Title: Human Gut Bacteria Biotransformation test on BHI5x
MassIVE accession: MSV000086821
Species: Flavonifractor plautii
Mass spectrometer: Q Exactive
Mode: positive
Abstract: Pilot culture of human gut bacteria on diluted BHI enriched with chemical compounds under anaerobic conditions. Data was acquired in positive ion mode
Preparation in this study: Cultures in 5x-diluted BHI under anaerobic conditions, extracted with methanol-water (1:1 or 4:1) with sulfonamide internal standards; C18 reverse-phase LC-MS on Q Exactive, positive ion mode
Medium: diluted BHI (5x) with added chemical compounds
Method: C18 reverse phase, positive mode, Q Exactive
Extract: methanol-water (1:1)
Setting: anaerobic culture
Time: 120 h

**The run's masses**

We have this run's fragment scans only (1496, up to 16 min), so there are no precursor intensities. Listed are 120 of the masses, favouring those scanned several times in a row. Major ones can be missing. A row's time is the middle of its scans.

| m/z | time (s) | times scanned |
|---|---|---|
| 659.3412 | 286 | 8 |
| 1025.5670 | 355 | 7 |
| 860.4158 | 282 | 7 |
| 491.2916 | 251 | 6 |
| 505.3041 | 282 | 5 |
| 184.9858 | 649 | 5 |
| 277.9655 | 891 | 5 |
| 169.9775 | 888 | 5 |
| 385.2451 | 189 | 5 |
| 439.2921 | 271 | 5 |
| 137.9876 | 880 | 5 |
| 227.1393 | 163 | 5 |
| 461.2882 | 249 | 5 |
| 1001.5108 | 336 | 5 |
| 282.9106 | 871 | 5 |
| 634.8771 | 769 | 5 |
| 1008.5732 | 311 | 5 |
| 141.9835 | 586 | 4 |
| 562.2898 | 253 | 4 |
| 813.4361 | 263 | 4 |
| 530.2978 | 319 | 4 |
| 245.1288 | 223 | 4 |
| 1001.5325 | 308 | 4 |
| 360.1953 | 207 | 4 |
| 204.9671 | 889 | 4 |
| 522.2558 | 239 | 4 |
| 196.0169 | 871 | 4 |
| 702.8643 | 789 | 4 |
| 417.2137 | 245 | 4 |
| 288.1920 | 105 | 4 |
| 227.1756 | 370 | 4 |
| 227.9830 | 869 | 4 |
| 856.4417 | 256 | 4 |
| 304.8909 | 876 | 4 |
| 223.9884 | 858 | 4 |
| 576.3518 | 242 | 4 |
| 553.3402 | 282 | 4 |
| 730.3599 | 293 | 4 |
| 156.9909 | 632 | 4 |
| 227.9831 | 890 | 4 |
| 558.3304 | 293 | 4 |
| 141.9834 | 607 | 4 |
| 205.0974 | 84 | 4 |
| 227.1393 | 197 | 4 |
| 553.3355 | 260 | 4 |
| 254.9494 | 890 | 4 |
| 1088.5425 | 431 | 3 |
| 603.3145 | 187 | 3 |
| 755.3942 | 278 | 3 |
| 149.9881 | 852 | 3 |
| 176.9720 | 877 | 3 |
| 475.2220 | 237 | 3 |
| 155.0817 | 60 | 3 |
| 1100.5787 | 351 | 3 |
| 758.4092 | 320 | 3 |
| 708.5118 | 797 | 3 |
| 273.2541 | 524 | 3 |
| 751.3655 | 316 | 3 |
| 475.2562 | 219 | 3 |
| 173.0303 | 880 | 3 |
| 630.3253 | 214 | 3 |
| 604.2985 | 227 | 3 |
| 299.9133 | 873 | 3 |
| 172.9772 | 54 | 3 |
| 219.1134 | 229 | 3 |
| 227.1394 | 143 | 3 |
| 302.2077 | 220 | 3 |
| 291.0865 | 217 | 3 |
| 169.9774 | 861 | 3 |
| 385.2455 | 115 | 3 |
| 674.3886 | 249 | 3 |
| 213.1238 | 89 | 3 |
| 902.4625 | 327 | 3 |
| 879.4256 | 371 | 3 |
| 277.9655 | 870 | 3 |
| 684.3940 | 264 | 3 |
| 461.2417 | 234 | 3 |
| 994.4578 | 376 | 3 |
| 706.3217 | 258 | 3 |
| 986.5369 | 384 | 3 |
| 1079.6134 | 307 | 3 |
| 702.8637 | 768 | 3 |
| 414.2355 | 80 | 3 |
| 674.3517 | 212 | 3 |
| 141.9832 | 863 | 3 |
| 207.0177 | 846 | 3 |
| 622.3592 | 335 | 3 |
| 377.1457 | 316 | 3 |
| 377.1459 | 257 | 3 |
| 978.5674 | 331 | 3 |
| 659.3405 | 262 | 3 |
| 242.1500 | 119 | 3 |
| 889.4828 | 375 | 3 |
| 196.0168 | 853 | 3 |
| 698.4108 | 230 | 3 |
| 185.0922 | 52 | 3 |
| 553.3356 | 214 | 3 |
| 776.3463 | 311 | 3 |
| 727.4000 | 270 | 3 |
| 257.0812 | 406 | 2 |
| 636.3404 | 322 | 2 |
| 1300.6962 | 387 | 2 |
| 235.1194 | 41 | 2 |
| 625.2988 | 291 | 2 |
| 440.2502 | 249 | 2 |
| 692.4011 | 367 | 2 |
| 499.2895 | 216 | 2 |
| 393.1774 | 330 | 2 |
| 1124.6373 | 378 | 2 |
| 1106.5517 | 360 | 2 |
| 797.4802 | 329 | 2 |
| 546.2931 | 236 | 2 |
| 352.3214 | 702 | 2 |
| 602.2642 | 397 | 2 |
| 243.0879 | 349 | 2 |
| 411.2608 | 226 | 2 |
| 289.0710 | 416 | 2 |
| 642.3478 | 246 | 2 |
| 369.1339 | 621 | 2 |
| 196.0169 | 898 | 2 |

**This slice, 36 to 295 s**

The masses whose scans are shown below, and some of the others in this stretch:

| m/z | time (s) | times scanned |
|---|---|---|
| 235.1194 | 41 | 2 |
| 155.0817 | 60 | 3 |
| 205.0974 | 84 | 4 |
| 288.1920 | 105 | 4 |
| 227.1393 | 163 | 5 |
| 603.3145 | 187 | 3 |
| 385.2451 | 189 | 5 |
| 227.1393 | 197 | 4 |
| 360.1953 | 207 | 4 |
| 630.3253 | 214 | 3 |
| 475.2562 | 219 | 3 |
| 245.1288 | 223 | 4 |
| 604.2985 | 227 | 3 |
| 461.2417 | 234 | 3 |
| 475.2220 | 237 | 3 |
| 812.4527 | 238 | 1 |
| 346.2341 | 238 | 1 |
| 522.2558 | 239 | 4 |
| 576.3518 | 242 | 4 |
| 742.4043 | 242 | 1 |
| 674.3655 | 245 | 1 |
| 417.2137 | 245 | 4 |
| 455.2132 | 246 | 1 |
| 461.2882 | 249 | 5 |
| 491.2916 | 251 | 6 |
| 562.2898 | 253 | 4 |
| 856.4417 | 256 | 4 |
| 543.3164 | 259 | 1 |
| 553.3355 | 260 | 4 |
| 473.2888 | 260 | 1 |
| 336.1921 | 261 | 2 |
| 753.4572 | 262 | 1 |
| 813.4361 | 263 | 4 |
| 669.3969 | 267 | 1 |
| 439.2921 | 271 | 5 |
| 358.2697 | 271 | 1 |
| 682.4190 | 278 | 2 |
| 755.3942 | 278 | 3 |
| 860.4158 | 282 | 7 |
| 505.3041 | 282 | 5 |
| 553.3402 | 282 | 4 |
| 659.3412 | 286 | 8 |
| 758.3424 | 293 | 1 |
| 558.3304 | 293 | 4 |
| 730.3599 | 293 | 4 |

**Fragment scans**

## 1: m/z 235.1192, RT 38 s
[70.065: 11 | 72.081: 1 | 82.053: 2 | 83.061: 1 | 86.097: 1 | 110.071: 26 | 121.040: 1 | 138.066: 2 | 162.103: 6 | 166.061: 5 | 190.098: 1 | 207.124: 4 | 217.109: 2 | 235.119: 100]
Level 2: Cyclo(his-pro) | C11H14N4O2 | [M+H]+ | O=C1NC(Cc2cnc[nH]2)C(=O)N2CCCC12. Compound class: Carboxylic acids and derivatives.
Assigned peaks:
- 70.065 = C4H8N+ (C7H7N3O2 lost)
- 110.071 = C5H8N3+ (C6H7NO2 lost)
- 138.066 = C6H8N3O+ (C5H7NO lost)
- 162.103 = C9H12N3+ (C2H3NO2 lost)
- 166.061 = C7H8N3O2+ (C4H7N lost)
- 190.098 = C10H12N3O+ (CH3NO lost)
- 207.124 = C10H15N4O+ (CO lost)
- 217.109 = C11H13N4O+ (H2O lost)
- 235.119 = C11H15N4O2+ precursor

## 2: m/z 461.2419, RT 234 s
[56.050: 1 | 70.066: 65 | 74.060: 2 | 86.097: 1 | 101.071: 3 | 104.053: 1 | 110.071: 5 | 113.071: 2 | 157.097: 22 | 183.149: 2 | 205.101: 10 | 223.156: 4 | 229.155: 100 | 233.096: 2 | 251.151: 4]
Ion formula probably C20H37N4O6S+. Confidence 0.89. Likely class: Carboxylic acids and derivatives. This scan alone may not settle the call.
Assigned peaks:
- 70.066 = C4H8N+
- 110.071 = C5H8N3+
- 157.097 = C7H13N2O2+
- 229.155 = C11H21N2O3+
- 251.151 = C12H19N4O2+

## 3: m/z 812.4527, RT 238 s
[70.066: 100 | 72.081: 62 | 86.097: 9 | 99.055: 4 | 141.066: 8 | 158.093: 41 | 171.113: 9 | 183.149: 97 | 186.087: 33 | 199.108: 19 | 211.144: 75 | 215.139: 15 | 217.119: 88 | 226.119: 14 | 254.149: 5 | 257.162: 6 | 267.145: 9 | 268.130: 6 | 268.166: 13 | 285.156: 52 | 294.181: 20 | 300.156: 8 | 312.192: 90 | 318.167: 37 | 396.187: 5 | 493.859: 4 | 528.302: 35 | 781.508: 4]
Ion formula probably C36H62N9O12+. Confidence 0.74.
Assigned peaks:
- 70.066 = C4H8N+
- 72.081 = C4H10N+
- 86.097 = C5H12N+
- 99.055 = C4H7N2O+
- 141.066 = C6H9N2O2+
- 158.093 = C6H12N3O2+
- 171.113 = C8H15N2O2+
- 183.149 = C10H19N2O+
- 186.087 = C7H12N3O3+
- 199.108 = C9H15N2O3+
- 211.144 = C11H19N2O2+
- 215.139 = C10H19N2O3+
- 217.119 = C9H17N2O4+
- 226.119 = C10H16N3O3+
- 268.166 = C13H22N3O3+
- 285.156 = C12H21N4O4+
- 294.181 = C15H24N3O3+
- 300.156 = C13H22N3O5+
- 312.192 = C15H26N3O4+
- 396.187 = C16H30NO10+

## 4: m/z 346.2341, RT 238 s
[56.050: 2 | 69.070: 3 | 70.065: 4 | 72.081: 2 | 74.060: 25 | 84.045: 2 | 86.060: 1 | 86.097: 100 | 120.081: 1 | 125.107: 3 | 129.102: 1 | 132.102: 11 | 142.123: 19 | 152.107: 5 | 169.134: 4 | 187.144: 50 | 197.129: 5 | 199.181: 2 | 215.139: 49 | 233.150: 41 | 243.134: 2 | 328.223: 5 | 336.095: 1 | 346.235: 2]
C16H32N3O5+; most likely C16H31N3O5 as [M+H]+. No structure assigned. Confidence 0.98. Likely class: Polypeptides.
Assigned peaks:
- 74.060 = C3H8NO+
- 86.097 = C5H12N+
- 132.102 = C6H14NO2+
- 142.123 = C8H16NO+
- 152.107 = C9H14NO+ (C7H18N2O4 lost)
- 187.144 = C9H19N2O2+ (C7H13NO3 lost)
- 197.129 = C10H17N2O2+ (C6H15NO3 lost)
- 215.139 = C10H19N2O3+ (C6H13NO2 lost)
- 233.150 = C10H21N2O4+ (C6H11NO lost)
- 328.223 = C16H30N3O4+ (H2O lost)
- 346.235 = C16H32N3O5+ precursor
Structure candidates for C16H31N3O5 [M+H]+, most likely first:
- Thr-Ile-Ile, CCC(C)C(NC(=O)C(NC(=O)C(N)C(C)O)C(C)CC)C(=O)O 0.13
- Thr-Ile-Leu, CCC(C)C(NC(=O)C(N)C(C)O)C(=O)NC(CC(C)C)C(=O)O 0.07
- Thr-Leu-Ile, CCC(C)C(NC(=O)C(CC(C)C)NC(=O)C(N)C(C)O)C(=O)O 0.05
- not listed 0.75

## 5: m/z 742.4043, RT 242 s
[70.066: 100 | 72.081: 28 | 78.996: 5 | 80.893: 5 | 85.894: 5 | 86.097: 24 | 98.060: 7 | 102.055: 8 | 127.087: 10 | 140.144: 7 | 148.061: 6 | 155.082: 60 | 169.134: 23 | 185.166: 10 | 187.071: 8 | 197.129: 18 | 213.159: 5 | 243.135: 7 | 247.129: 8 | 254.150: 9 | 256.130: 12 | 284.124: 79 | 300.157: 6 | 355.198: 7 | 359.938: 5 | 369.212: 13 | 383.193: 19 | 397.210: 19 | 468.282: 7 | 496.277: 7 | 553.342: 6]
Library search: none. No confident formula. Small ions: 169.134 C9H17N2O+, 155.082 C7H11N2O2+, 148.061 C5H10NO4+, 140.144 C9H18N+, 127.087 C6H11N2O+, 102.055 C4H8NO2+, 98.060 C5H8NO+, 86.097 C5H12N+, 72.081 C4H10N+, 70.066 C4H8N+.

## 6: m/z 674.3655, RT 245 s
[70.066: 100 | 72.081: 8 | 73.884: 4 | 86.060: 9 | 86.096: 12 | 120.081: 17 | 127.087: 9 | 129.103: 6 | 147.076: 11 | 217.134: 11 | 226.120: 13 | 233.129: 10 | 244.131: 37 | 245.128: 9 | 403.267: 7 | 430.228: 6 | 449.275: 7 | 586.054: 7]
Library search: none. Tentative formulas, best first: C35H52N3O10+ 0.18. Small ions: 147.076 C5H11N2O3+, 129.103 C6H13N2O+, 127.087 C6H11N2O+, 120.081 C8H10N+, 86.096 C5H12N+, 86.060 C4H8NO+, 72.081 C4H10N+, 70.066 C4H8N+.

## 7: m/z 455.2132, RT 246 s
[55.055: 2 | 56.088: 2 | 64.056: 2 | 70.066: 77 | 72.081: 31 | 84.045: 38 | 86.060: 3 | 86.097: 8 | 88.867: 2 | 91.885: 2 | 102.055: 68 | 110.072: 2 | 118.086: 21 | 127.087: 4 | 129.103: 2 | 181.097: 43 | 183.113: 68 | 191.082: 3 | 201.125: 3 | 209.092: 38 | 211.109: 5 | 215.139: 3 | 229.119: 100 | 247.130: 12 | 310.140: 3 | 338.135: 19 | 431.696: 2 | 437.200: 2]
C20H31N4O8+; most likely C20H30N4O8 as [M+H]+. No structure assigned. Confidence 0.87. Likely class: Polypeptides.
Assigned peaks:
- 70.066 = C4H8N+
- 72.081 = C4H10N+
- 84.045 = C4H6NO+
- 86.097 = C5H12N+
- 102.055 = C4H8NO2+
- 118.086 = C5H12NO2+
- 181.097 = C9H13N2O2+
- 183.113 = C9H15N2O2+
- 209.092 = C10H13N2O3+
- 229.119 = C10H17N2O4+
- 247.130 = C10H19N2O5+
- 338.135 = C15H20N3O6+ (C5H11NO2 lost)
Structure candidates for C20H32N4O9 [M+H-H2O]+, most likely first:
- CC(C)C(NC(=O)C(CCC(=O)O)NC(=O)C1CCCN1C(=O)C(N)CCC(=O)O)C(=O)O (in silico) 0.10
- not listed 0.90

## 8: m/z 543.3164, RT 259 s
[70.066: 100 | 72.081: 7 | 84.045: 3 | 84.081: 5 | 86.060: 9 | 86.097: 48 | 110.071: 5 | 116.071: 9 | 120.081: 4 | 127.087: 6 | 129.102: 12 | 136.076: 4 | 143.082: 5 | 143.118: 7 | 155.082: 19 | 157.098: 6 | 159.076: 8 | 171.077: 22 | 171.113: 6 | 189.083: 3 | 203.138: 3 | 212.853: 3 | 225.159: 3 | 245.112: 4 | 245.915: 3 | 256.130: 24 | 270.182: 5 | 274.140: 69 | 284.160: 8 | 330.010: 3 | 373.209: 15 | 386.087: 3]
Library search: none. No confident formula. Small ions: 171.113 C8H15N2O2+, 171.077 C7H11N2O3+, 159.076 C6H11N2O3+, 157.098 C7H13N2O2+, 155.082 C7H11N2O2+, 143.118 C7H15N2O+, 129.102 C6H13N2O+, 127.087 C6H11N2O+, 116.071 C5H10NO2+, 86.097 C5H12N+, 86.060 C4H8NO+, 84.081 C5H10N+, 72.081 C4H10N+, 70.066 C4H8N+.

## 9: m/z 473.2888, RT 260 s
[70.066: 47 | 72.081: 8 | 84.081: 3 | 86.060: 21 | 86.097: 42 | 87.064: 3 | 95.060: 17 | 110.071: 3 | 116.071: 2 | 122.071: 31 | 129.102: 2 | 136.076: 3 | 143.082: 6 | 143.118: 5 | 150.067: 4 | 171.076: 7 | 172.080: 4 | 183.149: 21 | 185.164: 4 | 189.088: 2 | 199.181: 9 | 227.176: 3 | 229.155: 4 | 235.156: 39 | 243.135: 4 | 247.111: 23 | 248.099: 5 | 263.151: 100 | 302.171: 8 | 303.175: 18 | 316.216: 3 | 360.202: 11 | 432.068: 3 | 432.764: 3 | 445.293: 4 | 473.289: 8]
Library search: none. No confident formula. Small ions: 171.076 C7H11N2O3+, 143.118 C7H15N2O+, 143.082 C6H11N2O2+, 122.071 C6H8N3+, 95.060 C5H7N2+, 86.097 C5H12N+, 86.060 C4H8NO+, 72.081 C4H10N+, 70.066 C4H8N+.

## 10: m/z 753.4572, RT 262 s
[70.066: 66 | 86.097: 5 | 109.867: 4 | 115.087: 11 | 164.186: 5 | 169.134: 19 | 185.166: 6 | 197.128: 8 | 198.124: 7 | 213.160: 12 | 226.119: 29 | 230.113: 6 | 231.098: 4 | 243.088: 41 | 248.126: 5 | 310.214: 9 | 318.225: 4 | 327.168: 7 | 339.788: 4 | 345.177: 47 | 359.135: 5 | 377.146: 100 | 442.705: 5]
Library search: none. No confident formula. Small ions: 115.087 C5H11N2O+, 70.066 C4H8N+.

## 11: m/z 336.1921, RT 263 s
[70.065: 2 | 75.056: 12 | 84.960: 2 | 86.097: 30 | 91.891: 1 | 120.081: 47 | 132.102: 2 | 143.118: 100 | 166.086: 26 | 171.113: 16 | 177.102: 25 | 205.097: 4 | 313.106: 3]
Tentatively Gly-Leu-Phe, CC(C)CC(NC(=O)CN)C(=O)NC(Cc1ccccc1)C(=O)O or a related isomer (C17H25N3O4, [M+H]+). Confidence 0.52.
Assigned peaks:
- 75.056 = C2H7N2O+
- 86.097 = C5H12N+
- 120.081 = C8H10N+
- 143.118 = C7H15N2O+ (C10H11NO3 lost)
- 166.086 = C9H12NO2+ (C8H14N2O2 lost)
- 171.113 = C8H15N2O2+ (C9H11NO2 lost)
- 177.102 = C10H13N2O+ (C7H13NO3 lost)
Structure candidates for C17H25N3O4 [M+H]+, most likely first:
- Gly-Leu-Phe, CC(C)CC(NC(=O)CN)C(=O)NC(Cc1ccccc1)C(=O)O 0.29
- Gly-Phe-Leu, CC(C)CC(NC(=O)C(Cc1ccccc1)NC(=O)CN)C(=O)O 0.05
- Gly-Phe-Ile, CCC(C)C(NC(=O)C(Cc1ccccc1)NC(=O)CN)C(=O)O 0.05
- Gly-Ile-Phe, CCC(C)C(NC(=O)CN)C(=O)NC(Cc1ccccc1)C(=O)O 0.05
- not listed 0.56

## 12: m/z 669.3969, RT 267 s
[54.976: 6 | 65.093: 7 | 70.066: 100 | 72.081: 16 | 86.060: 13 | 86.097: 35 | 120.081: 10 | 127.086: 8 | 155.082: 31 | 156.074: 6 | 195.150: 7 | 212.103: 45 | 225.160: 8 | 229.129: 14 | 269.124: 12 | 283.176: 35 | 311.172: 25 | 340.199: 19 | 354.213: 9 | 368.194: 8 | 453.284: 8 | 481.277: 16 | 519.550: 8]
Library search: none. No confident formula. Small ions: 155.082 C7H11N2O2+, 127.086 C6H11N2O+, 120.081 C8H10N+, 86.097 C5H12N+, 86.060 C4H8NO+, 72.081 C4H10N+, 70.066 C4H8N+.

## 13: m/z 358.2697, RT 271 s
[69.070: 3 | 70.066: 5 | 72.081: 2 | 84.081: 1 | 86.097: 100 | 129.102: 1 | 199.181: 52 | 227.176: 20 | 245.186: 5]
C18H36N3O4+; most likely C18H35N3O4 as [M+H]+. No structure assigned. Confidence 0.99.
Assigned peaks:
- 70.066 = C4H8N+
- 86.097 = C5H12N+
- 199.181 = C11H23N2O+ (C7H13NO3 lost)
- 227.176 = C12H23N2O2+ (C6H13NO2 lost)
- 245.186 = C12H25N2O3+ (C6H11NO lost)
Structure candidates for C18H35N3O4 [M+H]+, most likely first:
- Leu-leu-leu, CC(C)CC(N)C(=O)NC(CC(C)C)C(=O)NC(CC(C)C)C(=O)O 0.15
- Ile-Ile-Ile, CCC(C)C(N)C(=O)NC(C(=O)NC(C(=O)O)C(C)CC)C(C)CC 0.04
- not listed 0.81

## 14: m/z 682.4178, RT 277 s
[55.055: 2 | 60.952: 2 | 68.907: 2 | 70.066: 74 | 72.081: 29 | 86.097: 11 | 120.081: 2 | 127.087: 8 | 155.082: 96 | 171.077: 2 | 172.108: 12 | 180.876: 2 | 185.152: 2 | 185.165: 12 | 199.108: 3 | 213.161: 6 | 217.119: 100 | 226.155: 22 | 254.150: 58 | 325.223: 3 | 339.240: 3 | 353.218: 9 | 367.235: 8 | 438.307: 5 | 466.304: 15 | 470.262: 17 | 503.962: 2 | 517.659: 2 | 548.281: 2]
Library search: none. Tentative formulas, best first: C37H56N5O7+ 0.11. Small ions: 172.108 C7H14N3O2+, 155.082 C7H11N2O2+, 127.087 C6H11N2O+, 86.097 C5H12N+, 72.081 C4H10N+, 70.066 C4H8N+.

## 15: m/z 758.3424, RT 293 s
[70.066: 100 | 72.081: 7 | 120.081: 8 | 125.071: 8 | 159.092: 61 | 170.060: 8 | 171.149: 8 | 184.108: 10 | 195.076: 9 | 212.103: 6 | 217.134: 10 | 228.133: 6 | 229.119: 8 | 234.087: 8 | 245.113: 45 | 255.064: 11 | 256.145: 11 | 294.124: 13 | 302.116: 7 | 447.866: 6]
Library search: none. No confident formula. Small ions: 159.092 C10H11N2+, 125.071 C6H9N2O+, 120.081 C8H10N+, 72.081 C4H10N+, 70.066 C4H8N+.

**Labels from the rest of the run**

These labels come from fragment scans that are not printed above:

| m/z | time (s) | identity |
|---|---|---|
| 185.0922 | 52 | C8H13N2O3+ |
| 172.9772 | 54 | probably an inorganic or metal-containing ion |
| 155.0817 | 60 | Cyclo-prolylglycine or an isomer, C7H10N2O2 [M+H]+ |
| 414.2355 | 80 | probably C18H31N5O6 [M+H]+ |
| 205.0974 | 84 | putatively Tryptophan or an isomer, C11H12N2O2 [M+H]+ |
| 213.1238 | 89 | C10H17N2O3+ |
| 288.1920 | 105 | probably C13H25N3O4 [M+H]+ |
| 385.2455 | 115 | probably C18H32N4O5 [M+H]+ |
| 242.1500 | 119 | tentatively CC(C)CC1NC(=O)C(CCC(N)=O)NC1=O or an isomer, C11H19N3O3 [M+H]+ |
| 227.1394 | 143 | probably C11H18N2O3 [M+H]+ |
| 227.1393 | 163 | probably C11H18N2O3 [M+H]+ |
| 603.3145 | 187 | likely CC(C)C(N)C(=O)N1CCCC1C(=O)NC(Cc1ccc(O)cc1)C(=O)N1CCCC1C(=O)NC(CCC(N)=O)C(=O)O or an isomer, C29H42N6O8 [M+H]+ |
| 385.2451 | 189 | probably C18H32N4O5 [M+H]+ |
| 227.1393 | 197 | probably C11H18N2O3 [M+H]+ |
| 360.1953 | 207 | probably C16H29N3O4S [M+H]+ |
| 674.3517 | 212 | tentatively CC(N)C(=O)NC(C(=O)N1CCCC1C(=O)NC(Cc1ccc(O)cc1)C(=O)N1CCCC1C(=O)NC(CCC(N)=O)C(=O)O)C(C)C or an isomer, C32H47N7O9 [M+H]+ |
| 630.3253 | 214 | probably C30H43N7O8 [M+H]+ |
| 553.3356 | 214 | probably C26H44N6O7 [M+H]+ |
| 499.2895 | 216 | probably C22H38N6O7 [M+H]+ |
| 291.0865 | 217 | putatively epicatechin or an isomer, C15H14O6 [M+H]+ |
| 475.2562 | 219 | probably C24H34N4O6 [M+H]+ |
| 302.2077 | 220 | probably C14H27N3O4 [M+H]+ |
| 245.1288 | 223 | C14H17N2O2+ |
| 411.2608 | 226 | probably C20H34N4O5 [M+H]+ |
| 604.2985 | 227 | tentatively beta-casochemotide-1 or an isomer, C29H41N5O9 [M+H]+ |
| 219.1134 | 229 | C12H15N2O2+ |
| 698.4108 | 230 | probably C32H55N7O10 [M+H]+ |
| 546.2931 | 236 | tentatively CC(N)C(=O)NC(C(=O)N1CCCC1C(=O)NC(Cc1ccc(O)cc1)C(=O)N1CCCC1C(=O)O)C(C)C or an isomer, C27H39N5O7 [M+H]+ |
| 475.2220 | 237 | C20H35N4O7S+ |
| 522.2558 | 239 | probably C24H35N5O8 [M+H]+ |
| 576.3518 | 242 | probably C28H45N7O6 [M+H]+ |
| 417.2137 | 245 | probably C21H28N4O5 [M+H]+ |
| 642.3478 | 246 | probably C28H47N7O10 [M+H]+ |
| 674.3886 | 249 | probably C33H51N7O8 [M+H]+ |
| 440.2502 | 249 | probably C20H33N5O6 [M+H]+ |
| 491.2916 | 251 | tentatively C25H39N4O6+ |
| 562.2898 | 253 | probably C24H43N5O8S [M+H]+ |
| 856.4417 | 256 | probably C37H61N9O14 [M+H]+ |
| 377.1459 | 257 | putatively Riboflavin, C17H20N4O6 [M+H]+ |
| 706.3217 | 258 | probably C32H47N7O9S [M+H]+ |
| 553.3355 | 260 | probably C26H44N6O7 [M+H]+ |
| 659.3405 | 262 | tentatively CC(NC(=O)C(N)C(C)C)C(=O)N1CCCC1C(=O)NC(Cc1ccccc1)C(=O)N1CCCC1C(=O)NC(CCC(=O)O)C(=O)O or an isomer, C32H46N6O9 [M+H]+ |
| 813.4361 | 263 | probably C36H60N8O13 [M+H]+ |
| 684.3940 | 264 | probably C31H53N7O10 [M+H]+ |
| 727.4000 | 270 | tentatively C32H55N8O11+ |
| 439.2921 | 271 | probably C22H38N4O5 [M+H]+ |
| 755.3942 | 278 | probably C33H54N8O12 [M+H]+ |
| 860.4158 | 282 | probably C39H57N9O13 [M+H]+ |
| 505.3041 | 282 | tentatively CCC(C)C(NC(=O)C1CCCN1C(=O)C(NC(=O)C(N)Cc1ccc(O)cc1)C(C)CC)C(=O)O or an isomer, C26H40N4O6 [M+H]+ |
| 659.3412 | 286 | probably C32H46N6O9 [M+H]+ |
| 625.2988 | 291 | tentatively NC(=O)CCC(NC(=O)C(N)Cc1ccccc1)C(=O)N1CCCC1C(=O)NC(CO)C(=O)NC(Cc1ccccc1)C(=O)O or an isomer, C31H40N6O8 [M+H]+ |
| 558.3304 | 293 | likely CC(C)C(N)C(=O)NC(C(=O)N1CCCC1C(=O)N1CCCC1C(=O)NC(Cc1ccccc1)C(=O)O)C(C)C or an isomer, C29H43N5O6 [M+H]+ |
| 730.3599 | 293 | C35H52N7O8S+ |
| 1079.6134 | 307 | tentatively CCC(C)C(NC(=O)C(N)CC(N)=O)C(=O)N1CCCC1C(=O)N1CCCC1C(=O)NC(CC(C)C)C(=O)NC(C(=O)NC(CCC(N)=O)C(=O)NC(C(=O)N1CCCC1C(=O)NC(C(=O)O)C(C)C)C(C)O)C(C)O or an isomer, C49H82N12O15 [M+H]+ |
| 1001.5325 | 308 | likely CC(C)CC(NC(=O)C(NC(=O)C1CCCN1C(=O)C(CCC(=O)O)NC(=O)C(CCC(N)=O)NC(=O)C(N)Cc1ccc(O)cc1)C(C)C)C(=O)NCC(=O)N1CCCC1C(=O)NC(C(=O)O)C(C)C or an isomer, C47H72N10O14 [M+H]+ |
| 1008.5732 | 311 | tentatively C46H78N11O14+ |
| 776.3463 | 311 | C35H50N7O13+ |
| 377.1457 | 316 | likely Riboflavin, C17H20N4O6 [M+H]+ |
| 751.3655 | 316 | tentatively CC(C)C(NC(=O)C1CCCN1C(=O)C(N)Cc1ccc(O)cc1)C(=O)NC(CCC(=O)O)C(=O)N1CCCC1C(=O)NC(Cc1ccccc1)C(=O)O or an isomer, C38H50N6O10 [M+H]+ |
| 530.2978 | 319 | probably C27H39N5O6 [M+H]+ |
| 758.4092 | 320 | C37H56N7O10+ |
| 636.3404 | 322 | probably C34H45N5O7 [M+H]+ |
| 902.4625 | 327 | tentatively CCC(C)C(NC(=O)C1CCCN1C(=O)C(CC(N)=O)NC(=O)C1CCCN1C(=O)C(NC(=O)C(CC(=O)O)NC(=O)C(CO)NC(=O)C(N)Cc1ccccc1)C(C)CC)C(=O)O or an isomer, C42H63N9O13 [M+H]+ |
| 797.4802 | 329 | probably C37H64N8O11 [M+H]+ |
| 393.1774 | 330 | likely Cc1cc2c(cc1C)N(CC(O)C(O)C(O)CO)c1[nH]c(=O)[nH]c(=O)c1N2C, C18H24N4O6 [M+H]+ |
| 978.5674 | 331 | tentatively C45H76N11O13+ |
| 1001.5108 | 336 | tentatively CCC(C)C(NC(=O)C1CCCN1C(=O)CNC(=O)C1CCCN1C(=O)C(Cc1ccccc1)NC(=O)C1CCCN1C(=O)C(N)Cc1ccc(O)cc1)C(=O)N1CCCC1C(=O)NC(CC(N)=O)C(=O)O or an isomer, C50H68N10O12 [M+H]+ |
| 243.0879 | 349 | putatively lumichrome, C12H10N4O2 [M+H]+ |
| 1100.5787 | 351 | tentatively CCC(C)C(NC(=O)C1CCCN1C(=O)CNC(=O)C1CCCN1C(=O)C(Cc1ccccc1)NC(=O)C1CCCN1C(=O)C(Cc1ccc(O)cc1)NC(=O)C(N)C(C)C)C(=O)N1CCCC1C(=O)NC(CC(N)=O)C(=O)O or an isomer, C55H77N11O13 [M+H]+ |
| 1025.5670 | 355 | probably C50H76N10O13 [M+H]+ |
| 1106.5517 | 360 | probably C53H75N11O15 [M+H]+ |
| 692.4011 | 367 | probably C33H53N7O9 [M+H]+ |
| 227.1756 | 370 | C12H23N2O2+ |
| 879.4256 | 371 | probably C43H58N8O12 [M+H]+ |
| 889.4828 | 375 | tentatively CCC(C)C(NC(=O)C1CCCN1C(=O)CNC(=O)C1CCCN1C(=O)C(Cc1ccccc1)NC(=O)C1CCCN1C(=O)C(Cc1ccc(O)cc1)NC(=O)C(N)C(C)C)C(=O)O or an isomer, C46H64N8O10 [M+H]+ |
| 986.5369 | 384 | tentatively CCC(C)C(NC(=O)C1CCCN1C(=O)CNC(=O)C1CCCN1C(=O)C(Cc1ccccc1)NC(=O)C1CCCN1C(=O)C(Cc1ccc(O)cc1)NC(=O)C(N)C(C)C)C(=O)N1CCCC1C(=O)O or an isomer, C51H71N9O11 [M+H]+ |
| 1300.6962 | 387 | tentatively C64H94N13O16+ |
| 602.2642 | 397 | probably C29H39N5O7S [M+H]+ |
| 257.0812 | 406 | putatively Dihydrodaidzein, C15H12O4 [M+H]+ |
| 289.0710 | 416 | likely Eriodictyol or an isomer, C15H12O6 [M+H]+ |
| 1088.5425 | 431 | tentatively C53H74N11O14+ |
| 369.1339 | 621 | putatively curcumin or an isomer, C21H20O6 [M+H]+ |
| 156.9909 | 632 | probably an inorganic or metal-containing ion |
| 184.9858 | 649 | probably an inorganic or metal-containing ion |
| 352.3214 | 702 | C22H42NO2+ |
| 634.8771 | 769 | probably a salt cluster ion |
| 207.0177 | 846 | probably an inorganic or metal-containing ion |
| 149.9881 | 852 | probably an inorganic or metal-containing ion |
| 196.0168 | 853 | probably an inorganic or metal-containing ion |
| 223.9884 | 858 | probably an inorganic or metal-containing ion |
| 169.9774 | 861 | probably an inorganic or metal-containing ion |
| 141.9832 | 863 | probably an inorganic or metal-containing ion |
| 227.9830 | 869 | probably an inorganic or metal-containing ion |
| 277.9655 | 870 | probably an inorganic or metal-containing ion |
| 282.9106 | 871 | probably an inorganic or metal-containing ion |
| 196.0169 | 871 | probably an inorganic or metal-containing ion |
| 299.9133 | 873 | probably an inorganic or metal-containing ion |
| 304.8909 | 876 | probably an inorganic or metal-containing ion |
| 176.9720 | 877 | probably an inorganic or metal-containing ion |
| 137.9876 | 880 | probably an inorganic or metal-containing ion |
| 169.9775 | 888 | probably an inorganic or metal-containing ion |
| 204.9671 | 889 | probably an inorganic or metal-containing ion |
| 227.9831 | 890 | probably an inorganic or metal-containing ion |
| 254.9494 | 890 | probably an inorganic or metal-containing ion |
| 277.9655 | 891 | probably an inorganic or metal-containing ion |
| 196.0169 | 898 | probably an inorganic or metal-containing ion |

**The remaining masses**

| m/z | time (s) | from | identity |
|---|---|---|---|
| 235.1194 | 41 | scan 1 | putatively Cyclo(his-pro), C11H14N4O2 [M+H]+ |
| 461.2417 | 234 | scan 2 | tentatively C20H37N4O6S+ |
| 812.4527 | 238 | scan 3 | tentatively C36H62N9O12+ |
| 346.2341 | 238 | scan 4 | probably C16H31N3O5 [M+H]+ |
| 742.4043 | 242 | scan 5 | unassigned |
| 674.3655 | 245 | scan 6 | unassigned |
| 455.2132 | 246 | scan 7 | probably C20H30N4O8 [M+H]+ |
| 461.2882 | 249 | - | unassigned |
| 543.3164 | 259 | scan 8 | unassigned |
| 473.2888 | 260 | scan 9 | unassigned |
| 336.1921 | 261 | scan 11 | tentatively Gly-Leu-Phe or an isomer, C17H25N3O4 [M+H]+ |
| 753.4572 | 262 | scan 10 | unassigned |
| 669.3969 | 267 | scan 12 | unassigned |
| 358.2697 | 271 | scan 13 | probably C18H35N3O4 [M+H]+ |
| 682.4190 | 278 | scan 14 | unassigned |
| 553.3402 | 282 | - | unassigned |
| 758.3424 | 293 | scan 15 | unassigned |
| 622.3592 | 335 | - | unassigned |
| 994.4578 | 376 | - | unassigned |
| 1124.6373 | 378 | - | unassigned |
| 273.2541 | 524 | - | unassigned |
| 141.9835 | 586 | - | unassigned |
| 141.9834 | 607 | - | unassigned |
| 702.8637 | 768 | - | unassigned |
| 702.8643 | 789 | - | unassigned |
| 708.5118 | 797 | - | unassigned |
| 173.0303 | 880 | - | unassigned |